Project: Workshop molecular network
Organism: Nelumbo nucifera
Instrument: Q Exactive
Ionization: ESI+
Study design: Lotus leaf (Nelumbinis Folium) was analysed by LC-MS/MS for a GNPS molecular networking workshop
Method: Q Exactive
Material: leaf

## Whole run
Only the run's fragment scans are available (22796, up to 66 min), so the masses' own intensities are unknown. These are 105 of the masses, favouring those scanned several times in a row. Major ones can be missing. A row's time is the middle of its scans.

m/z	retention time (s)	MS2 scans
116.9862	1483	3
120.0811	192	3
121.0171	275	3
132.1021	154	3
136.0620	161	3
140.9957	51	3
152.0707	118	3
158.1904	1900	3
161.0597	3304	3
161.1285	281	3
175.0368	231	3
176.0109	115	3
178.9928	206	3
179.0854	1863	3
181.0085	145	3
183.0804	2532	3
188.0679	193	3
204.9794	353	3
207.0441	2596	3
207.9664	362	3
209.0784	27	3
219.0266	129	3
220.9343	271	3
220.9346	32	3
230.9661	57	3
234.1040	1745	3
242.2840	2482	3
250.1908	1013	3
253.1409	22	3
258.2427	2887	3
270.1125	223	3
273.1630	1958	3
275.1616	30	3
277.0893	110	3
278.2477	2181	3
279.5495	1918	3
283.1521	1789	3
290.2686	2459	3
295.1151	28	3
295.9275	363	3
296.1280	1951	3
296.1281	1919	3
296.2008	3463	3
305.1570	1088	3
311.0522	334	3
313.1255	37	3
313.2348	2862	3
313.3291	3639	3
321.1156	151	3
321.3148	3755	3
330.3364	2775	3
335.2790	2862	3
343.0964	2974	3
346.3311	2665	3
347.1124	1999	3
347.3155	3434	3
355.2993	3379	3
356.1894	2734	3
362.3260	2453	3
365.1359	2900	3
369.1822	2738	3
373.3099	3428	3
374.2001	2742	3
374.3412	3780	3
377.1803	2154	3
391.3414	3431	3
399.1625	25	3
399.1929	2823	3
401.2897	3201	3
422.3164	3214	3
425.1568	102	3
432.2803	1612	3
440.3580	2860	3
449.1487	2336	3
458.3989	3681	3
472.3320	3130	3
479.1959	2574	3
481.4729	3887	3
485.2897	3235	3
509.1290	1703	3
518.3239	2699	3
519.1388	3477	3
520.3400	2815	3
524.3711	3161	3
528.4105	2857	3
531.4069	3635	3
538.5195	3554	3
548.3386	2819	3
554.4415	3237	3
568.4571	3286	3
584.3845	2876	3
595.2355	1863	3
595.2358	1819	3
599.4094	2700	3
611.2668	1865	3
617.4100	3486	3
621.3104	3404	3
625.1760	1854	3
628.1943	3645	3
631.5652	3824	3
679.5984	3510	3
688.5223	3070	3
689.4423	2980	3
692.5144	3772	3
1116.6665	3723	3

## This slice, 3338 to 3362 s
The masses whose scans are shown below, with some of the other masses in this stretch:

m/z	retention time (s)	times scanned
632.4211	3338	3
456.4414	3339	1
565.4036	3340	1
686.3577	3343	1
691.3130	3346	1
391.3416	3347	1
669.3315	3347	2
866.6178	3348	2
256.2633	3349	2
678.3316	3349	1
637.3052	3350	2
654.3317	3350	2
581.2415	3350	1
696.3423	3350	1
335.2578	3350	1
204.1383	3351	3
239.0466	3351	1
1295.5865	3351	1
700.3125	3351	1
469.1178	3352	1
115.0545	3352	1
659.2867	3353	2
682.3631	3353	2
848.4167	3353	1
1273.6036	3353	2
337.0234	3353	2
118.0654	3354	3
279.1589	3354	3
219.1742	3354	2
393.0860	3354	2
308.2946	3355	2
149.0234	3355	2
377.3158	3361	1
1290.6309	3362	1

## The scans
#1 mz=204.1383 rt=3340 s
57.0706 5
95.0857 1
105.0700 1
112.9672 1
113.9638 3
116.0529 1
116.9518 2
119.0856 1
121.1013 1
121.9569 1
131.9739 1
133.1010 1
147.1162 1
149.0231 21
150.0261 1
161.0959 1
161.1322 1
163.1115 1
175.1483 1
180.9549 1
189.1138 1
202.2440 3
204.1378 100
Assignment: Tentative composition C13H18NO+.

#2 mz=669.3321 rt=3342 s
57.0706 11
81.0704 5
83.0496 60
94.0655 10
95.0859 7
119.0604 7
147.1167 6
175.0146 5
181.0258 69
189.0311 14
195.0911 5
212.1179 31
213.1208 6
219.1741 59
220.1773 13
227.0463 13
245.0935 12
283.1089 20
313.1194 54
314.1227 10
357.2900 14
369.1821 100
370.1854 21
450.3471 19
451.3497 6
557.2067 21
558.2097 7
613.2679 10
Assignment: Tentative composition C34H55O9P2+. Another ion of the same compound would help confirm this. Confidence 0.77.
Peak formulas, by exact mass:
- 57.0706 = C4H9+
- 81.0704 = C6H9+
- 83.0496 = C5H7O+
- 95.0859 = C7H11+
- 147.1167 = C11H15+
- 181.0258 = C5H10O5P+
- 189.0311 = C7H10O4P+
- 219.1741 = C15H23O+
- 227.0463 = C10H12O4P+
- 245.0935 = C11H18O4P+
- 283.1089 = C14H20O4P+
- 313.1194 = C15H22O5P+
- 369.1821 = C19H30O5P+
- 557.2067 = C26H39O9P2+
- 613.2679 = C30H47O9P2+ (loss of C4H8)

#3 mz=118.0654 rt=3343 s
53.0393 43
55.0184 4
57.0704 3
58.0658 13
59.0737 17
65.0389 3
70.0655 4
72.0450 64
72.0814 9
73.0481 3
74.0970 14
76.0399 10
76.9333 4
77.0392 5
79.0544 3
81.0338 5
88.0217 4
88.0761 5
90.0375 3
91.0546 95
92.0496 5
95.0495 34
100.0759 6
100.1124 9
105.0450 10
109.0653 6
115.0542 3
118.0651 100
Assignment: Ion formula C8H8N+; adduct and structure open.

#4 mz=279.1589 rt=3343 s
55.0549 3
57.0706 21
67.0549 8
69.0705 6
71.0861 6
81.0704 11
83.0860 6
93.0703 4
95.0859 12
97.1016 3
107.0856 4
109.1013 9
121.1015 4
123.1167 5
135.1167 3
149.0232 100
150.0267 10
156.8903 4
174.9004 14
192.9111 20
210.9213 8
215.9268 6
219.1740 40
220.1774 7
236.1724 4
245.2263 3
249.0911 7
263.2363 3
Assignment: Likely formula C16H22O4 ([M+H]+, ion C16H23O4+). Confidence 0.98. Likely class: Benzene and substituted derivatives.
Candidates for C16H22O4 [M+H]+, with the chance of each:
- Dibutyl phthalate, CCCCOC(=O)c1ccccc1C(=O)OCCCC, p=0.18
- Diisobutyl phthalate, CC(C)COC(=O)c1ccccc1C(=O)OCC(C)C, p=0.06
- MEHP, CCCCC(CC)COC(=O)c1ccccc1C(=O)O, p=0.03
- something else, p=0.73
Peak formulas, by exact mass:
- 57.0706 = C4H9+
- 67.0549 = C5H7+
- 69.0705 = C5H9+
- 71.0861 = C5H11+
- 81.0704 = C6H9+
- 83.0860 = C6H11+
- 95.0859 = C7H11+
- 109.1013 = C8H13+
- 121.1015 = C9H13+
- 123.1167 = C9H15+
- 149.0232 = C8H5O3+

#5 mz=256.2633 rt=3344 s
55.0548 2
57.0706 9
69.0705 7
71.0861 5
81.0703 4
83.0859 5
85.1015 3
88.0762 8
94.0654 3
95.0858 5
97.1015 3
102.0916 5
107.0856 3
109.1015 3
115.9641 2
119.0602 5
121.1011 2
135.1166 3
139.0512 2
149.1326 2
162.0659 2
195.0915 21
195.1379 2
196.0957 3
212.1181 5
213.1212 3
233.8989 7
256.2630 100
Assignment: Likely formula C16H33NO ([M+H]+, ion C16H34NO+). Confidence 0.73.
Peak formulas, by exact mass:
- 55.0548 = C4H7+
- 57.0706 = C4H9+
- 69.0705 = C5H9+
- 71.0861 = C5H11+
- 81.0703 = C6H9+
- 83.0859 = C6H11+
- 85.1015 = C6H13+
- 88.0762 = C4H10NO+
- 95.0858 = C7H11+
- 97.1015 = C7H13+
- 102.0916 = C5H12NO+
- 107.0856 = C8H11+
- 109.1015 = C8H13+
- 121.1011 = C9H13+
- 135.1166 = C10H15+
- 256.2630 = C16H34NO+ precursor

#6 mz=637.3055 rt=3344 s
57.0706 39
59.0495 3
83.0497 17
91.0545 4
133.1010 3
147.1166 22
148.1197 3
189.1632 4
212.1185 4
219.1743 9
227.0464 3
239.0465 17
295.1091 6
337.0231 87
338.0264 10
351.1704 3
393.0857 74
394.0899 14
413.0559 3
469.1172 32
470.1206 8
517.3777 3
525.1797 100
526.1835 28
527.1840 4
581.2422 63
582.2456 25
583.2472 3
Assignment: Tentative composition C33H51O8P2+. Confidence 0.58.
Candidates for C33H50O8P2 [M+H]+, with the chance of each:
- CC(C)(C)c1ccc(OP2(=O)OCC3(CO2)COP(=O)(Oc2ccc(C(C)(C)C)cc2C(C)(C)C)OC3)c(C(C)(C)C)c1, p=0.34
- something else, p=0.66
Peak formulas, by exact mass:
- 57.0706 = C4H9+
- 83.0497 = C5H7O+
- 147.1166 = C11H15+
- 219.1743 = C15H23O+
- 239.0465 = C11H12O4P+
- 295.1091 = C15H20O4P+
- 337.0231 = C11H15O8P2+
- 393.0857 = C15H23O8P2+
- 469.1172 = C21H27O8P2+
- 525.1797 = C25H35O8P2+
- 581.2422 = C29H43O8P2+ (loss of C4H8)

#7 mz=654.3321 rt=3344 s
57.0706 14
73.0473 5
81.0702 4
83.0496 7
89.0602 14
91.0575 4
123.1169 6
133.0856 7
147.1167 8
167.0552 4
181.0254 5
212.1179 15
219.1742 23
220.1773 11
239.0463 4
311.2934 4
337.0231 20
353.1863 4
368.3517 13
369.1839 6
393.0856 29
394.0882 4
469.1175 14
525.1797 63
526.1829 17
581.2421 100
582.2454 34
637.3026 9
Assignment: Likely formula C33H50O8P2 ([M+NH4]+, ion C33H54NO8P2+). Confidence 0.72.
Candidates for C33H50O8P2 [M+NH4]+, with the chance of each:
- CC(C)(C)c1ccc(OP2(=O)OCC3(CO2)COP(=O)(Oc2ccc(C(C)(C)C)cc2C(C)(C)C)OC3)c(C(C)(C)C)c1, p=0.27
- something else, p=0.73
Peak formulas, by exact mass:
- 57.0706 = C4H9+
- 81.0702 = C6H9+
- 83.0496 = C5H7O+
- 123.1169 = C9H15+
- 147.1167 = C11H15+
- 181.0254 = C5H10O5P+
- 219.1742 = C15H23O+
- 337.0231 = C11H15O8P2+
- 368.3517 = C23H46NO2+
- 369.1839 = C19H30O5P+
- 393.0856 = C15H23O8P2+
- 469.1175 = C21H27O8P2+
- 525.1797 = C25H35O8P2+
- 581.2421 = C29H43O8P2+ (loss of C4H11N)

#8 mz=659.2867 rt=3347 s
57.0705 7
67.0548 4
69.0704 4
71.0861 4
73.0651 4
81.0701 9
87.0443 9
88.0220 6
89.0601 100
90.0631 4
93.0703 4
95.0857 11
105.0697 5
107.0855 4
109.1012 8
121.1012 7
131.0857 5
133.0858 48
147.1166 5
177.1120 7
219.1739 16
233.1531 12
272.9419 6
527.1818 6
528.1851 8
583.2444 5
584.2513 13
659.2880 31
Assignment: Tentative composition C33H50NaO8P2+. Another ion of the same compound would help confirm this. Confidence 0.72.
Peak formulas, by exact mass:
- 57.0705 = C4H9+
- 67.0548 = C5H7+
- 69.0704 = C5H9+
- 71.0861 = C5H11+
- 81.0701 = C6H9+
- 87.0443 = C4H7O2+
- 93.0703 = C7H9+
- 95.0857 = C7H11+
- 105.0697 = C8H9+
- 107.0855 = C8H11+
- 109.1012 = C8H13+
- 121.1012 = C9H13+
- 131.0857 = C10H11+
- 147.1166 = C11H15+
- 219.1739 = C15H23O+
- 233.1531 = C15H21O2+
- 659.2880 = C33H50NaO8P2+ precursor

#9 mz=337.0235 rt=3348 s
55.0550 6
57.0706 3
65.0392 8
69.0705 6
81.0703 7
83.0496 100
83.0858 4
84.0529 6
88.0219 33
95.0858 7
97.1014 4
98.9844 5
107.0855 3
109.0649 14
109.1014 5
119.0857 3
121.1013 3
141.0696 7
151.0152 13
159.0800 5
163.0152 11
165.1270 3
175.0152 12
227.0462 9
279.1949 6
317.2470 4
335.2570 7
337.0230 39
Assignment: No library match. No formula scored well. Low-mass fragments fit 109.0649 C7H9O+, 95.0858 C7H11+, 83.0496 C5H7O+, 81.0703 C6H9+.

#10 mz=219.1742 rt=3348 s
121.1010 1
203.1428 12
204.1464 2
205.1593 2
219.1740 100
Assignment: Ion formula C15H23O+; adduct and structure open. May be an in-source fragment. Confidence 0.99.
Peak formulas, by exact mass:
- 121.1010 = C9H13+ (loss of C6H10O)
- 203.1428 = C14H19O+ (loss of CH4)
- 205.1593 = C14H21O+ (loss of CH2)
- 219.1740 = C15H23O+ precursor

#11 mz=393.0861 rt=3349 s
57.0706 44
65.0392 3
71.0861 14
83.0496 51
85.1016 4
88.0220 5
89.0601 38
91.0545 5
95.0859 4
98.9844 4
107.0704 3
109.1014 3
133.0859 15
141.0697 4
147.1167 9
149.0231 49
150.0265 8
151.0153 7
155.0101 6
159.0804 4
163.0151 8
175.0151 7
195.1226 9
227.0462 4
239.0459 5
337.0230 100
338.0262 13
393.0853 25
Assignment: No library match. No formula scored well. Precursor loses C4H8 to 337.0230. Low-mass fragments fit 149.0231 C8H5O3+, 147.1167 C11H15+, 133.0859 C6H13O3+, 89.0601 C4H9O2+, 83.0496 C5H7O+, 71.0861 C5H11+.

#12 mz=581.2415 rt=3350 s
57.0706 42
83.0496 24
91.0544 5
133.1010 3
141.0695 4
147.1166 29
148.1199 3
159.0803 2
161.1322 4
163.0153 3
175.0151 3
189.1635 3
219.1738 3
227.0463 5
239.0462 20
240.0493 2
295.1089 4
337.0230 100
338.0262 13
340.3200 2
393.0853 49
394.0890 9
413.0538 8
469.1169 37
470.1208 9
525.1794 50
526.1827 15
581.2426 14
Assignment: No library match. No formula scored well. Precursor loses C4H8 to 525.1794. Low-mass fragments fit 147.1166 C11H15+, 83.0496 C5H7O+.

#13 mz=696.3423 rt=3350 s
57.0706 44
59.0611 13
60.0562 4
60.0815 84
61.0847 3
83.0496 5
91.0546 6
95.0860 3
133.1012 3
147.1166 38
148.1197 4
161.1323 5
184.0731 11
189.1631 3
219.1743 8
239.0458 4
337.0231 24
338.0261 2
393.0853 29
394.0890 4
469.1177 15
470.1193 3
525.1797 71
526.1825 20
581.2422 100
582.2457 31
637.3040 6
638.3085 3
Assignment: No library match. No formula scored well. Low-mass fragments fit 147.1166 C11H15+, 91.0546 C7H7+.

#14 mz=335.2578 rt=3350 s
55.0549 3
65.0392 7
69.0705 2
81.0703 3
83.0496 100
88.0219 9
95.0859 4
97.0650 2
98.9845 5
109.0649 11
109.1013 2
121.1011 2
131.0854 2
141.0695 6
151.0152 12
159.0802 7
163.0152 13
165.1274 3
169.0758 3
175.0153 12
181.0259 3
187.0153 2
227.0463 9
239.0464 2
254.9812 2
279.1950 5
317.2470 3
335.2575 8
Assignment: Ion formula C21H35O3+; adduct and structure open. Confidence 0.98.
Candidates for C21H34O3 [M+H]+, with the chance of each:
- CC(C)=CC(=O)CCC(C)=CCCC(C)=CCOC1CCCCO1, p=0.10
- CCCCCC(O)C=CC#CCCC1CC1CCCCC(=O)OC, p=0.06
- something else, p=0.84
Peak formulas, by exact mass:
- 65.0392 = C5H5+
- 83.0496 = C5H7O+
- 109.0649 = C7H9O+
- 141.0695 = C11H9+
- 159.0802 = C11H11O+
- 279.1950 = C17H27O3+ (loss of C4H8)
- 335.2575 = C21H35O3+ precursor

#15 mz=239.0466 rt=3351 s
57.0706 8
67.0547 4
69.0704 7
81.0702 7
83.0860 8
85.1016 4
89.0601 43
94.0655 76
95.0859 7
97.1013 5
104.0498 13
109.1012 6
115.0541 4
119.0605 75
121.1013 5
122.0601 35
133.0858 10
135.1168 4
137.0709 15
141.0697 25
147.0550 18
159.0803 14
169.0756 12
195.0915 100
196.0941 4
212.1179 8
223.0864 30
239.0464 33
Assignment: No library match. No formula scored well. Precursor loses HPO3 to 159.0803, H3PO4 to 141.0697. Low-mass fragments fit 159.0803 C11H11O+, 147.0550 C8H7N2O+, 141.0697 C11H9+, 137.0709 C7H9N2O+, 95.0859 C7H11+, 81.0702 C6H9+, 69.0704 C5H9+.

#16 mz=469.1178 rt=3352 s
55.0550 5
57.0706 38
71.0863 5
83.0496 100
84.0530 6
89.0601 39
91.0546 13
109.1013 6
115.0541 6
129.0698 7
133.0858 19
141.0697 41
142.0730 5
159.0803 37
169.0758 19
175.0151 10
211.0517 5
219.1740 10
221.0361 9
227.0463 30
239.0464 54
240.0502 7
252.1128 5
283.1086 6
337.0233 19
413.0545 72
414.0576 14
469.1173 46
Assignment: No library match. No formula scored well. Low-mass fragments fit 159.0803 C11H11O+, 141.0697 C11H9+, 133.0858 C6H13O3+, 129.0698 C10H9+, 115.0541 C9H7+, 109.1013 C8H13+, 91.0546 C7H7+, 89.0601 C4H9O2+, 83.0496 C5H7O+.

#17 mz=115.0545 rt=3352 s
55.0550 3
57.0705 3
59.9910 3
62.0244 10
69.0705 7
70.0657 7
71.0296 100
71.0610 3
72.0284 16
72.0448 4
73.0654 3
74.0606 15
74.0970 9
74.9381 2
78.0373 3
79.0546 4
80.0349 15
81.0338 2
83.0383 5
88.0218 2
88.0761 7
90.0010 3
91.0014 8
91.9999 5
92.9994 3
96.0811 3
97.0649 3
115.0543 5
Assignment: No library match. No formula scored well.

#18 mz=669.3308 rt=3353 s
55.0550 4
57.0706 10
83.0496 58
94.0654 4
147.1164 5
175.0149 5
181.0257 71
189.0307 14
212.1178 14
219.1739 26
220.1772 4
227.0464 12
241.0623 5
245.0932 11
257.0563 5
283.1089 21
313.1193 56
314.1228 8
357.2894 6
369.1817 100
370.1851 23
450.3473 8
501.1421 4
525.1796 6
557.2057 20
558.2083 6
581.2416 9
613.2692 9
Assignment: Tentative composition C34H55O9P2+. Confidence 0.57.
Peak formulas, by exact mass:
- 55.0550 = C4H7+
- 57.0706 = C4H9+
- 83.0496 = C5H7O+
- 147.1164 = C11H15+
- 175.0149 = C6H8O4P+
- 181.0257 = C5H10O5P+
- 189.0307 = C7H10O4P+
- 219.1739 = C15H23O+
- 227.0464 = C10H12O4P+
- 241.0623 = C11H14O4P+
- 245.0932 = C11H18O4P+
- 283.1089 = C14H20O4P+
- 525.1796 = C25H35O8P2+
- 557.2057 = C26H39O9P2+
- 581.2416 = C29H43O8P2+ (loss of C5H12O)
- 613.2692 = C30H47O9P2+ (loss of C4H8)

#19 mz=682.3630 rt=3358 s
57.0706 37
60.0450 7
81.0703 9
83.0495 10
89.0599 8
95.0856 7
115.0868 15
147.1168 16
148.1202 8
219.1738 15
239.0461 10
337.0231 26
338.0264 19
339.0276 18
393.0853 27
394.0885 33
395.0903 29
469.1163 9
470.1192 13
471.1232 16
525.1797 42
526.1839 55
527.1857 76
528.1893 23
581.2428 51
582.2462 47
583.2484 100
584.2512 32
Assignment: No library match. No formula scored well. Low-mass fragments fit 147.1168 C11H15+, 115.0868 C5H11N2O+, 95.0856 C7H11+, 89.0599 C4H9O2+, 83.0495 C5H7O+, 81.0703 C6H9+, 60.0450 C2H6NO+.

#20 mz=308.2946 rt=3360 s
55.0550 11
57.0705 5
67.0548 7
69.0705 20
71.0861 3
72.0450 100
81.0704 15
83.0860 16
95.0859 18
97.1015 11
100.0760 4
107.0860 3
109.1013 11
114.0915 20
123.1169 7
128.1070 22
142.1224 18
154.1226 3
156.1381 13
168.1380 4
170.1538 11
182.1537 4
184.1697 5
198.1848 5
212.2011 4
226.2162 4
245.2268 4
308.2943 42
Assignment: Tentatively the lipid FA 18:2 amide of dimethylamine (C20H37NO, [M+H]+). Confidence 0.50.
Peak formulas, by exact mass:
- 55.0550 = C4H7+
- 57.0705 = C4H9+
- 67.0548 = C5H7+
- 69.0705 = C5H9+
- 72.0450 = C3H6NO+
- 81.0704 = C6H9+
- 83.0860 = C6H11+
- 95.0859 = C7H11+
- 97.1015 = C7H13+
- 109.1013 = C8H13+
- 114.0915 = C6H12NO+
- 123.1169 = C9H15+
- 128.1070 = C7H14NO+
- 142.1224 = C8H16NO+
- 156.1381 = C9H18NO+
- 168.1380 = C10H18NO+
- 170.1538 = C10H20NO+
- 182.1537 = C11H20NO+
- 184.1697 = C11H22NO+
- 198.1848 = C12H24NO+
- 212.2011 = C13H26NO+ (loss of C7H12)
- 226.2162 = C14H28NO+ (loss of C6H10)
- 308.2943 = C20H38NO+ precursor

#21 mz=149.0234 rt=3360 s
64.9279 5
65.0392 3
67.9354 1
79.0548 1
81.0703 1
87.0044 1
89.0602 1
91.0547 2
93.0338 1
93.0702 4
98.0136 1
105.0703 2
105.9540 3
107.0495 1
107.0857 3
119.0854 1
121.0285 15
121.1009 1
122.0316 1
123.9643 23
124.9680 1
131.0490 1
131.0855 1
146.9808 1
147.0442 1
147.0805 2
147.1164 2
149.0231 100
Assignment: Tentative composition C8H5O3+.

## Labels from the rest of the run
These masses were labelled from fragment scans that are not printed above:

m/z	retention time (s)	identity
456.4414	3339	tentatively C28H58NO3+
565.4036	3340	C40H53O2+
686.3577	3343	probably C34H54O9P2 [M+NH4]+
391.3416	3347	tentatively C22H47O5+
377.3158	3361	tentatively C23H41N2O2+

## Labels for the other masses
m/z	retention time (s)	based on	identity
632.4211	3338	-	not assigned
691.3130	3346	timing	probably [M+Na]+ of the molecule that gives 686.3577 (C34H54O9P2)
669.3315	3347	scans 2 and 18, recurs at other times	tentatively C34H55O9P2+ (perhaps background, or a peak's tail)
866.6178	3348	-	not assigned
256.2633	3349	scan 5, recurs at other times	probably C16H33NO [M+H]+ (perhaps background, or a peak's tail)
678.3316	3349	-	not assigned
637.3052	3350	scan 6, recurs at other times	tentatively C33H51O8P2+ (perhaps background, or a peak's tail)
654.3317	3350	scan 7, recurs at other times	probably C33H50O8P2 [M+NH4]+ (perhaps background, or a peak's tail)
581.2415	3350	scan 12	not assigned
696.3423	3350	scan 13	not assigned
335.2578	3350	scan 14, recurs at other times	C21H35O3+ (perhaps background, or a peak's tail)
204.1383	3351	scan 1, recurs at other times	tentatively C13H18NO+ (perhaps background, or a peak's tail)
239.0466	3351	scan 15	not assigned
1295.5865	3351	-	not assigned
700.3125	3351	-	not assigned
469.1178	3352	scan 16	not assigned
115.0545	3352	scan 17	not assigned
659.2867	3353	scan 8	tentatively C33H50NaO8P2+
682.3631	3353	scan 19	not assigned
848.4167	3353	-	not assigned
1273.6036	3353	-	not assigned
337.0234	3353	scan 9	not assigned
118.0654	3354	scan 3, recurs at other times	probably C8H8N+ (perhaps background, or a peak's tail)
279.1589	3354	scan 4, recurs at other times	probably C16H22O4 [M+H]+ (perhaps background, or a peak's tail)
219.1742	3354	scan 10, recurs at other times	C15H23O+ (perhaps background, or a peak's tail)
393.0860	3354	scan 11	not assigned
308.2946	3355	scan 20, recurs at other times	tentatively FA 18:2 amide of dimethylamine, C20H37NO [M+H]+ (perhaps background, or a peak's tail)
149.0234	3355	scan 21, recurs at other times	tentatively C8H5O3+ (perhaps background, or a peak's tail)
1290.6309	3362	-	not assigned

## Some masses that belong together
- At 3343 s, 2 masses probably come from one molecule, C34H54O9P2: 686.3577 [M+NH4]+ and 691.3130 [M+Na]+.